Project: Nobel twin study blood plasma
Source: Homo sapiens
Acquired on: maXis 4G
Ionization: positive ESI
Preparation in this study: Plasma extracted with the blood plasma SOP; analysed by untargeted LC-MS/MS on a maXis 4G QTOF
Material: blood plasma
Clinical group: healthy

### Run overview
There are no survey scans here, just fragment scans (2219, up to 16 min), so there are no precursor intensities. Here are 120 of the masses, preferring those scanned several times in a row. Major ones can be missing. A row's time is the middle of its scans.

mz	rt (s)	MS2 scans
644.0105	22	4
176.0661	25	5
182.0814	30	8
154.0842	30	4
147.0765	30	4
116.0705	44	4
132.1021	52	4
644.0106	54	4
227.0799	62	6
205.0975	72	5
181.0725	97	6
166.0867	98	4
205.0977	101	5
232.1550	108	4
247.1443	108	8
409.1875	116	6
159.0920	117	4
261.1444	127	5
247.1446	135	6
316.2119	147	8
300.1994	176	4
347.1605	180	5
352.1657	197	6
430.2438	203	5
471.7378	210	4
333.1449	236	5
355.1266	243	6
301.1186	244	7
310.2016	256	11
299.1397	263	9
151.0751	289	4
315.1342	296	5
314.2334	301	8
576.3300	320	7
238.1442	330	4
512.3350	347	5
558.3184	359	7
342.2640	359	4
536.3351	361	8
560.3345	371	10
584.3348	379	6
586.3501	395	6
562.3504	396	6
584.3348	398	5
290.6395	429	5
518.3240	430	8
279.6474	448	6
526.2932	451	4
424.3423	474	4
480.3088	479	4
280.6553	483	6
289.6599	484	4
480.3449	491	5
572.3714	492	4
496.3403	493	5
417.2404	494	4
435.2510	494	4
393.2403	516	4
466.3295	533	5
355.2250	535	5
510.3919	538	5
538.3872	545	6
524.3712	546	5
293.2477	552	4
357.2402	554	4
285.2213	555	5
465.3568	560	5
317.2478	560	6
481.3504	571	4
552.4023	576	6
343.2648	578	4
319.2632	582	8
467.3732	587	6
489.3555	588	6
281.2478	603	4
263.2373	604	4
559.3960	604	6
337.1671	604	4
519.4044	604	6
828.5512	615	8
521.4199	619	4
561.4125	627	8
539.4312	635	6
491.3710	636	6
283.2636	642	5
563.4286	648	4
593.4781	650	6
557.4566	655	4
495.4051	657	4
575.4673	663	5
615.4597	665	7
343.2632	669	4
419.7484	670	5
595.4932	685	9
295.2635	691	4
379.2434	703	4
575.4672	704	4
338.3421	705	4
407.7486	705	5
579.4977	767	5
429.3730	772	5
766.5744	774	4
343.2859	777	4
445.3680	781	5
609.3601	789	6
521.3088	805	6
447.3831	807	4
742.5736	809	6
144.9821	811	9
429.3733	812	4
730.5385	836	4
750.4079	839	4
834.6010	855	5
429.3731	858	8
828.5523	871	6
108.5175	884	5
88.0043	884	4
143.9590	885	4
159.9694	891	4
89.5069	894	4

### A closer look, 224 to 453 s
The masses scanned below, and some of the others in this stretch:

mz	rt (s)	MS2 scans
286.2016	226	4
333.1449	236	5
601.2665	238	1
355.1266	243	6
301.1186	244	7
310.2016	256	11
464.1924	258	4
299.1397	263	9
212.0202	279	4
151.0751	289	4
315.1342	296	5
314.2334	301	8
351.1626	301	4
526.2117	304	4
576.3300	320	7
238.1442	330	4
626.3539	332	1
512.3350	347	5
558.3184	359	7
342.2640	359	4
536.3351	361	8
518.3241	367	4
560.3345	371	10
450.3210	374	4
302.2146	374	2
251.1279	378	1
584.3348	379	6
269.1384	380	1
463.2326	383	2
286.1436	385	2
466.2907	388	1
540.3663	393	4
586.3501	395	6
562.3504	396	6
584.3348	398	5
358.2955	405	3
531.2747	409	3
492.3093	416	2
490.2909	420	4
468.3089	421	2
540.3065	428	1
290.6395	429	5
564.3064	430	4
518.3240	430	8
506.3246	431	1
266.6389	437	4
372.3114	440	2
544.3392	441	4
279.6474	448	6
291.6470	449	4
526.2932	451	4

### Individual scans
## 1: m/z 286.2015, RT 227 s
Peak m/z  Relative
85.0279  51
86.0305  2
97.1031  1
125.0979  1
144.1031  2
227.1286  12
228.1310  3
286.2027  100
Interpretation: Lipid CAR 8:1 (C15H27NO4, [M+H]+), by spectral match. The chain is known only by its carbons and double bonds.
Peak assignments: 85.0279: C4H5O2+; 227.1286: C12H19O4+ (loss of C3H9N); 286.2027: C15H28NO4+ precursor

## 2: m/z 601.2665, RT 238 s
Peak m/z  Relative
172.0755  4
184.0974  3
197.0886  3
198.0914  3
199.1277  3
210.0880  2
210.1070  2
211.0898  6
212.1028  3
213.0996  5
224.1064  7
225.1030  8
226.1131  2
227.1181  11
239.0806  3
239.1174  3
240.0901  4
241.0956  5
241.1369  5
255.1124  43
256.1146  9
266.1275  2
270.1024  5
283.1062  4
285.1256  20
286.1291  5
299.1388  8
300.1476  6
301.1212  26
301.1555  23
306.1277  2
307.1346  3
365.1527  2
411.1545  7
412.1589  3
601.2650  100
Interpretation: C33H37N4O7+; most likely C33H36N4O7 as [M+H]+. No structure assigned.
Peak assignments: 172.0755: C11H10NO+; 184.0974: C9H14NO3+; 197.0886: C4H13N4O5+; 198.0914: C13H12NO+; 210.0880: C9H12N3O3+; 212.1028: C9H14N3O3+; 213.0996: C10H15NO4+•; 224.1064: C15H14NO+; 225.1030: C14H13N2O+; 227.1181: C14H15N2O+; 239.1174: C15H15N2O+; 240.0901: C14H12N2O2+•; 241.0956: C11H15NO5+•; 255.1124: C15H15N2O2+; 270.1024: C18H12N3+; 283.1062: C13H17NO6+•; 285.1256: C19H15N3+•; 299.1388: C17H19N2O3+; 300.1476: C17H20N2O3+•; 301.1212: C19H15N3O+•; 301.1555: C17H21N2O3+; 306.1277: C23H16N+; 411.1545: C22H23N2O6+ (loss of C11H14N2O); 601.2650: C33H37N4O7+ precursor

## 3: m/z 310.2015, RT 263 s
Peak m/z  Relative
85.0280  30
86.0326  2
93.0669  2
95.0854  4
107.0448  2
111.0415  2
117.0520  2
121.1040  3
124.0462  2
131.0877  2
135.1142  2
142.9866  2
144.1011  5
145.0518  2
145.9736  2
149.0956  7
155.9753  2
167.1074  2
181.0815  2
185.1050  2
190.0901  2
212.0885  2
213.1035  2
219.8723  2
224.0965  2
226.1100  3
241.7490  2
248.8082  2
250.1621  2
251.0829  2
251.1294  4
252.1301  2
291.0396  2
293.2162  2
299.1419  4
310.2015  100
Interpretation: Fragments are those of a acylcarnitine. Mass fits CAR 10:3, C17H27NO4, as [M+H]+. Double-bond position and branching are not determined.
Peak assignments: 85.0280: C4H5O2+; 95.0854: C7H11+; 144.1011: C7H14NO2+ (loss of C10H14O2); 149.0956: C10H13O+ (loss of C7H15NO3); 167.1074: C10H15O2+ (loss of C7H13NO2); 310.2015: C17H28NO4+ precursor

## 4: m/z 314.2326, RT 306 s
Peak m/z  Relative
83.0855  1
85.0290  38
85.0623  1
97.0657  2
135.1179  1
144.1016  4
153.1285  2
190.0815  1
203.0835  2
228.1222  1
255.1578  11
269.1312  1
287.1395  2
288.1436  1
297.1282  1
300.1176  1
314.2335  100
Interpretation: Level 3: CAR 10:1 | C17H31NO4 | [M+H]+. The chain is known only by its carbons and double bonds.
Peak assignments: 85.0290: C4H5O2+; 97.0657: C6H9O+; 144.1016: C7H14NO2+ (loss of C10H18O2); 153.1285: C10H17O+ (loss of C7H15NO3); 314.2335: C17H32NO4+ precursor

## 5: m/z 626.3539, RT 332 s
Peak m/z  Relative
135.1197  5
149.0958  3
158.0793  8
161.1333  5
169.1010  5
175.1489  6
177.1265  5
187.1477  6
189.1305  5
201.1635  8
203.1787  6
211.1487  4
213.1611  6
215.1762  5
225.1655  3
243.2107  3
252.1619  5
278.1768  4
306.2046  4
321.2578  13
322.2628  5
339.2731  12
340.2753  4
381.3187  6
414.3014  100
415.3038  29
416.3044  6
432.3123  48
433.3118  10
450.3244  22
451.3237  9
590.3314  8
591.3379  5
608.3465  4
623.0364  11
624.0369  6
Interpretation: C32H52NO11+; most likely C32H51NO11 as [M+H]+. No structure assigned. Class: Steroids and steroid derivatives.
Ranked candidates for C32H51NO11 [M+H]+: Glycochenodeoxycholic acid 3-glucuronide, CC(CCC(=O)NCC(=O)O)C1CCC2C3C(O)CC4CC(OC5OC(C(=O)O)C(O)C(O)C5O)CCC4(C)C3CCC12C 0.14; CC(CCC(=O)NCC(=O)O)C1CCC2C3CCC4CC(OC5OC(C(=O)O)C(O)C(O)C5O)CCC4(C)C3CC(O)C12C (in silico) 0.08; something else 0.78
Peak assignments: 161.1333: C12H17+; 169.1010: C13H13+; 175.1489: C13H19+; 187.1477: C14H19+; 201.1635: C15H21+; 203.1787: C15H23+; 211.1487: C16H19+; 321.2578: C24H33+; 414.3014: C26H40NO3+; 432.3123: C26H42NO4+ (loss of C6H10O7); 433.3118: C30H41O2+; 590.3314: C32H48NO9+ (loss of 2 H2O)

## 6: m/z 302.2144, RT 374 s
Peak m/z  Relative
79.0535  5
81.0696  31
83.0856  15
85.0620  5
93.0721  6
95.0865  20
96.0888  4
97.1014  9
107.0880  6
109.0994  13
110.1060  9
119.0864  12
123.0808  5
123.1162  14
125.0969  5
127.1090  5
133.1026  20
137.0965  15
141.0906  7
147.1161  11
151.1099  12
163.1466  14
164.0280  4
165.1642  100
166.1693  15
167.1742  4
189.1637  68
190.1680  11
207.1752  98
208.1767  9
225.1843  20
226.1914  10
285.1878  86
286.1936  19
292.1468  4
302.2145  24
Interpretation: Composition C16H32NO2S+; not identified further.
Peak assignments: 79.0535: C6H7+; 81.0696: C6H9+; 83.0856: C6H11+; 95.0865: C7H11+; 97.1014: C7H13+; 119.0864: C9H11+; 123.0808: C8H11O+; 123.1162: C9H15+ (loss of C7H17NO2S); 125.0969: C8H13O+ (loss of C8H19NOS); 137.0965: C9H13O+; 141.0906: C8H13O2+ (loss of C8H19NS); 147.1161: C11H15+; 165.1642: C12H21+ (loss of C4H11NO2S); 189.1637: C14H21+; 207.1752: C14H23O+; 225.1843: C14H25O2+ (loss of C2H7NS); 285.1878: C16H29O2S+ (loss of NH3); 302.2145: C16H32NO2S+ precursor

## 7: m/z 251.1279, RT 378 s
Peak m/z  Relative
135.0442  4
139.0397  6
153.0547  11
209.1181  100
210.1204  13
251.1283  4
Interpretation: Composition C14H19O4+; not identified further.
Ranked candidates: CCCCCc1oc(CCC(=O)O)c(C(=O)O)c1C as [M+H-H2O]+ 0.12; (7-methoxy-2,2-dimethyl-3,4-dihydrochromen-6-yl) acetate, COc1cc2c(cc1OC(C)=O)CCC(C)(C)O2 as [M+H]+ 0.10; something else 0.78
Peak assignments: 135.0442: C8H7O2+ (loss of C6H12O2); 139.0397: C7H7O3+ (loss of C7H12O); 153.0547: C8H9O3+ (loss of C6H10O); 209.1181: C12H17O3+ (loss of C2H2O); 251.1283: C14H19O4+ precursor

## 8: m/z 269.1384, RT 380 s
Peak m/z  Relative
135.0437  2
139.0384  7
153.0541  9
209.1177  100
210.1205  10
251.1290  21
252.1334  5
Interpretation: [M+H]+ of C14H20O5; best candidate, uncertain: CCCCCc1oc(CCC(=O)O)c(C(=O)O)c1C.
Ranked candidates for C14H20O5 [M+H]+: CCCCCc1oc(CCC(=O)O)c(C(=O)O)c1C 0.64; something else 0.36
Peak assignments: 139.0384: C7H7O3+ (loss of C7H14O2); 153.0541: C8H9O3+ (loss of C6H12O2); 209.1177: C12H17O3+ (loss of C2H4O2); 251.1290: C14H19O4+ (loss of H2O)

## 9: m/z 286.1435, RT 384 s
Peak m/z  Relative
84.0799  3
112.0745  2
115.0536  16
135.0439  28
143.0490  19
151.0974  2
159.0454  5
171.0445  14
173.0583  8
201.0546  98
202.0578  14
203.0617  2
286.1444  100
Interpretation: Level 2: Piperine | C17H19NO3 | [M+H]+ | C(=CC=Cc1ccc2c(c1)OCO2)C(=O)N1CCCCC1.
Peak assignments: 84.0799: C5H10N+ tetrahydropyridinium (piperidine type); 115.0536: C9H7+ (loss of C8H13NO3); 135.0439: C8H7O2+ (loss of C9H13NO); 143.0490: C10H7O+ (loss of C7H13NO2); 171.0445: C11H7O2+ (loss of C6H13NO); 201.0546: C12H9O3+ (piece *C(=O)C=CC=Cc1ccc2c(c1)OCO2); 286.1444: C17H20NO3+ precursor

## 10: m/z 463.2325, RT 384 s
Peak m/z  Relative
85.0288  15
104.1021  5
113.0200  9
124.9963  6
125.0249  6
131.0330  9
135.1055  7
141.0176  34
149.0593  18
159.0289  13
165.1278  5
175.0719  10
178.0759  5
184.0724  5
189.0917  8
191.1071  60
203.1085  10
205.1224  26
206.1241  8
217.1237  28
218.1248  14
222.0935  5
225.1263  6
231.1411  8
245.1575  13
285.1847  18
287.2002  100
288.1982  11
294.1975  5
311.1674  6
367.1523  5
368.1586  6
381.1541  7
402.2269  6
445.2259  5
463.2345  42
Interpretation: Composition C25H35O8+; not identified further.
Peak assignments: 85.0288: C4H5O2+; 141.0176: C6H5O4+; 149.0593: C9H9O2+; 159.0289: C6H7O5+; 165.1278: C11H17O+; 189.0917: C12H13O2+; 191.1071: C12H15O2+; 205.1224: C13H17O2+; 285.1847: C19H25O2+ (loss of C6H10O6); 287.2002: C19H27O2+ (loss of C6H8O6); 381.1541: C19H25O8+ (loss of C6H10); 463.2345: C25H35O8+ precursor

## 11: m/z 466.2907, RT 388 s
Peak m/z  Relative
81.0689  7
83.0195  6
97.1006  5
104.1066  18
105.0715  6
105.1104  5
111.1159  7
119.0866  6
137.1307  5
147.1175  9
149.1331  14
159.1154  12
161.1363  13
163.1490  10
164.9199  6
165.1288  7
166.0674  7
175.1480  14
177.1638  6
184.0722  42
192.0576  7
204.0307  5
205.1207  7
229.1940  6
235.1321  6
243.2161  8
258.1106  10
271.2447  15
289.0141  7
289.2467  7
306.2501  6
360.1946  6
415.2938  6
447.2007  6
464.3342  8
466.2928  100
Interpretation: Fragments are those of a lysophosphatidylcholine. Mass fits LPC 14:1, C22H44NO7P, as [M+H]+. Double-bond position and branching are not determined.
Peak assignments: 97.1006: C7H13+; 104.1066: C5H14NO+; 119.0866: C9H11+; 147.1175: C11H15+; 149.1331: C11H17+; 163.1490: C12H19+; 175.1480: C13H19+; 177.1638: C13H21+; 258.1106: C8H21NO6P+; 466.2928: C22H45NO7P+ precursor

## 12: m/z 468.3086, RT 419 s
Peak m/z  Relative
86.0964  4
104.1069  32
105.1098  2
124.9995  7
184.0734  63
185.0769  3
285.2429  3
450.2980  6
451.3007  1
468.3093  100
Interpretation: LPC 14:0, C22H46NO7P, [M+H]+; lysophosphatidylcholine by its class-specific fragments. The spectrum gives chain length, not branching or attachment site.
Peak assignments: 86.0964: C5H12N+; 104.1069: C5H14NO+; 124.9995: C2H6O4P+; 184.0734: C5H15NO4P+; 285.2429: C17H33O3+ (loss of C5H14NO4P); 450.2980: C22H45NO6P+ (loss of H2O); 468.3093: C22H47NO7P+ precursor

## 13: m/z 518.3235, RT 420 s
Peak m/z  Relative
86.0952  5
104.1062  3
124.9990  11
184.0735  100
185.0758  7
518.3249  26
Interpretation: Level 3: LPC 18:3 | C26H48NO7P | [M+H]+.
Peak assignments: 124.9990: C2H6O4P+; 184.0735: C5H15NO4P+; 518.3249: C26H49NO7P+ precursor

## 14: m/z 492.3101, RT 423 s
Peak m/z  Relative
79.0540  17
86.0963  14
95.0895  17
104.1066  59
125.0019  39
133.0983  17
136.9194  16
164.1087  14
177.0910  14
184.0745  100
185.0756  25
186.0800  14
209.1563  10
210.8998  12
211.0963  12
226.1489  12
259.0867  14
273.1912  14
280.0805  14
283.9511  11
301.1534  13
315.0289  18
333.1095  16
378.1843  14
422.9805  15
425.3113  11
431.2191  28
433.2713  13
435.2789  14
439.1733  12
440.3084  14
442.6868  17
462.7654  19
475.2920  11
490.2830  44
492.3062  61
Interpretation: [M+H]+ of LPC 16:2, C24H46NO7P (rule-based lipid annotation).
Peak assignments: 79.0540: C6H7+; 86.0963: C5H12N+; 104.1066: C5H14NO+; 177.0910: C11H13O2+; 184.0745: C5H15NO4P+; 211.0963: C11H15O4+; 433.2713: C22H42O6P+ (loss of C2H5NO); 492.3062: C24H47NO7P+ precursor

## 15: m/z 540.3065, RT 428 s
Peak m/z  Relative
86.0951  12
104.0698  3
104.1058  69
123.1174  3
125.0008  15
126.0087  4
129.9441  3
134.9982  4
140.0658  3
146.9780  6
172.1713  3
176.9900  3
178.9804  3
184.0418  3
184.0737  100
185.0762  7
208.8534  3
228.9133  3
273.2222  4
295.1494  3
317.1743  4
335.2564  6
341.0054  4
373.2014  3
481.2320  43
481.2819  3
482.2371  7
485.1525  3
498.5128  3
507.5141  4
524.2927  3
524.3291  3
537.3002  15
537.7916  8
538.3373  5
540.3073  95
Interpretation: Appears at about the same time as scan 13, and the two masses fit one molecule, C26H48NO7P, as [M+H]+ there and [M+Na]+ here. So this ion is probably C26H48NNaO7P+.
Peak assignments: 273.2222: C19H29O+; 335.2564: C19H36NaO3+; 481.2320: C23H39NaO7P+ (loss of C3H9N); 540.3073: C26H48NNaO7P+ precursor

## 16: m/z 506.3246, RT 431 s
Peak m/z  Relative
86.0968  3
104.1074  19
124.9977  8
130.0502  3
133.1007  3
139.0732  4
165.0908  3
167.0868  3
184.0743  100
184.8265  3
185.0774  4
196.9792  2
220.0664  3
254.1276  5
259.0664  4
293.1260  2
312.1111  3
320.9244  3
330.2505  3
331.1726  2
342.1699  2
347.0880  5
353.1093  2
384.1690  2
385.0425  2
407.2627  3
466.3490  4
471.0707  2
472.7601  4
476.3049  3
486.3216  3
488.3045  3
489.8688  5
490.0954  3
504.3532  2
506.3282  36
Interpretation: lysophosphatidylcholine; LPC 17:2; C25H48NO7P; [M+H]+.
Peak assignments: 104.1074: C5H14NO+; 184.0743: C5H15NO4P+; 506.3282: C25H49NO7P+ precursor

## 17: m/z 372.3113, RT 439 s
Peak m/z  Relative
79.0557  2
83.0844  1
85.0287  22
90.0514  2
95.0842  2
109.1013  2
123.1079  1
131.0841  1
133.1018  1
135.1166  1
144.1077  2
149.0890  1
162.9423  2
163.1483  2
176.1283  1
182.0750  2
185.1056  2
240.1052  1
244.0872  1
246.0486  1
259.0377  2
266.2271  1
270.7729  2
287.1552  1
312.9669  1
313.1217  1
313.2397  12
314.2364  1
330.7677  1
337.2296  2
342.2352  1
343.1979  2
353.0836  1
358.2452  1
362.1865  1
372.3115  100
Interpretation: Composition C21H42NO4+; not identified further.
Peak assignments: 85.0287: C4H5O2+; 109.1013: C8H13+; 133.1018: C10H13+; 135.1166: C10H15+; 163.1483: C12H19+; 176.1283: C8H18NO3+ (loss of C13H24O); 372.3115: C21H42NO4+ precursor

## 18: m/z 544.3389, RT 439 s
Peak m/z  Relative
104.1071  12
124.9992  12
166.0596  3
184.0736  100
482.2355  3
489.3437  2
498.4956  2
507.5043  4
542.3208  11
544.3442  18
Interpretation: [M+H]+ of LPC 20:4, C28H50NO7P (rule-based lipid annotation). Double-bond position and branching are not determined.
Peak assignments: 104.1071: C5H14NO+; 124.9992: C2H6O4P+; 184.0736: C5H15NO4P+; 544.3442: C28H51NO7P+ precursor

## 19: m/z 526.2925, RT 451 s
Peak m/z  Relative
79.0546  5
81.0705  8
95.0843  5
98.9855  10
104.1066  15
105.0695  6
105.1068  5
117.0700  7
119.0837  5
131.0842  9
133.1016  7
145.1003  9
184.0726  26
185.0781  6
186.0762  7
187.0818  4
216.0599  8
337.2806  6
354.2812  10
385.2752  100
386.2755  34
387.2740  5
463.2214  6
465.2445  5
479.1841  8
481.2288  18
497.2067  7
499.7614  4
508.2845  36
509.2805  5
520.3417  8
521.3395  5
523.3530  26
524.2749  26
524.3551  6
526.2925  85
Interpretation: Composition C27H45NO7P+; not identified further. Class: Glycerophospholipids.
Peak assignments: 79.0546: C6H7+; 81.0705: C6H9+; 104.1066: C5H14NO+; 105.0695: C8H9+; 117.0700: C9H9+; 133.1016: C10H13+; 184.0726: C5H15NO4P+; 385.2752: C25H37O3+ (loss of C2H8NO4P); 508.2845: C27H43NO6P+ (loss of H2O); 526.2925: C27H45NO7P+ precursor

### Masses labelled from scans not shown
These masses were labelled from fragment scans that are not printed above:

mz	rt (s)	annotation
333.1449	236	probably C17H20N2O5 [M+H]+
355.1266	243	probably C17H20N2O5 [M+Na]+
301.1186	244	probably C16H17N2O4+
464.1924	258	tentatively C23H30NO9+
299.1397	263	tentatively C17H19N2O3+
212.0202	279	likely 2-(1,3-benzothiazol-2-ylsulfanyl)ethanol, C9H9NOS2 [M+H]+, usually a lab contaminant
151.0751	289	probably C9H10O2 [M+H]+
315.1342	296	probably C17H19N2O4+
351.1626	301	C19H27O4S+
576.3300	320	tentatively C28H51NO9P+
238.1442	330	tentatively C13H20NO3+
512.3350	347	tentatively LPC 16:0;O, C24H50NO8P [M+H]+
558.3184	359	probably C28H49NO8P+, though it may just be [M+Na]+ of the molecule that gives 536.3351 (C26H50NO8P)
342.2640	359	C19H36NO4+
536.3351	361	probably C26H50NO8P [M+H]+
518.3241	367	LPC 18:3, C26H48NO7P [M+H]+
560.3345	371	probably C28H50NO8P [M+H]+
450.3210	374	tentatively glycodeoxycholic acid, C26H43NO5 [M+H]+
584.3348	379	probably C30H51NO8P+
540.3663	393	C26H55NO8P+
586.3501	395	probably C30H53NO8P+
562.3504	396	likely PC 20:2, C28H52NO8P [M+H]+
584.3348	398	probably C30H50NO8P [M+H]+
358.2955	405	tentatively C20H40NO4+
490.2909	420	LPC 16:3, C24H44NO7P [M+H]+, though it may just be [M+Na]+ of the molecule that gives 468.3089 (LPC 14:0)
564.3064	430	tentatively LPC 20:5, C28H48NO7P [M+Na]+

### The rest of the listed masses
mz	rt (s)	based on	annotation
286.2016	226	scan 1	putatively CAR 8:1, C15H27NO4 [M+H]+
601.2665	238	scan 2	probably C33H36N4O7 [M+H]+
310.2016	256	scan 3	CAR 10:3, C17H27NO4 [M+H]+
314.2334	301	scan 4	CAR 10:1, C17H31NO4 [M+H]+
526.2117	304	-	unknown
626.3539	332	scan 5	probably C32H51NO11 [M+H]+
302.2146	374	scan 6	C16H32NO2S+
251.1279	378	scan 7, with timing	probably [M+H-H2O]+ of the molecule that gives 269.1384 (tentatively CCCCCc1oc(CCC(=O)O)c(C(=O)O)c1C)
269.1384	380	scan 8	tentatively CCCCCc1oc(CCC(=O)O)c(C(=O)O)c1C, C14H20O5 [M+H]+
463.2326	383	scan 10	C25H35O8+
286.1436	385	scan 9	putatively Piperine, C17H19NO3 [M+H]+
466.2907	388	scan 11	LPC 14:1, C22H44NO7P [M+H]+
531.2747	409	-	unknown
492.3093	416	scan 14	LPC 16:2, C24H46NO7P [M+H]+
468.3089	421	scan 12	LPC 14:0, C22H46NO7P [M+H]+
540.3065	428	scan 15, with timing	probably [M+Na]+ of the molecule that gives 518.3240 (LPC 18:3)
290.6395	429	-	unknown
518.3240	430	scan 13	LPC 18:3, C26H48NO7P [M+H]+
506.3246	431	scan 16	LPC 17:2, C25H48NO7P [M+H]+
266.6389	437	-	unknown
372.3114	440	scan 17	C21H42NO4+
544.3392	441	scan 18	LPC 20:4, C28H50NO7P [M+H]+
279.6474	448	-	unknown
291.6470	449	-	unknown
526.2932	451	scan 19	C27H45NO7P+

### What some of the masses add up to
- At 380 s, 2 masses probably come from one molecule, tentatively CCCCCc1oc(CCC(=O)O)c(C(=O)O)c1C (C14H20O5): 269.1384 [M+H]+ and 251.1279 [M+H-H2O]+.
- At 430 s, 2 masses probably come from one molecule, LPC 18:3 (C26H48NO7P): 518.3240 [M+H]+ and 540.3065 [M+Na]+.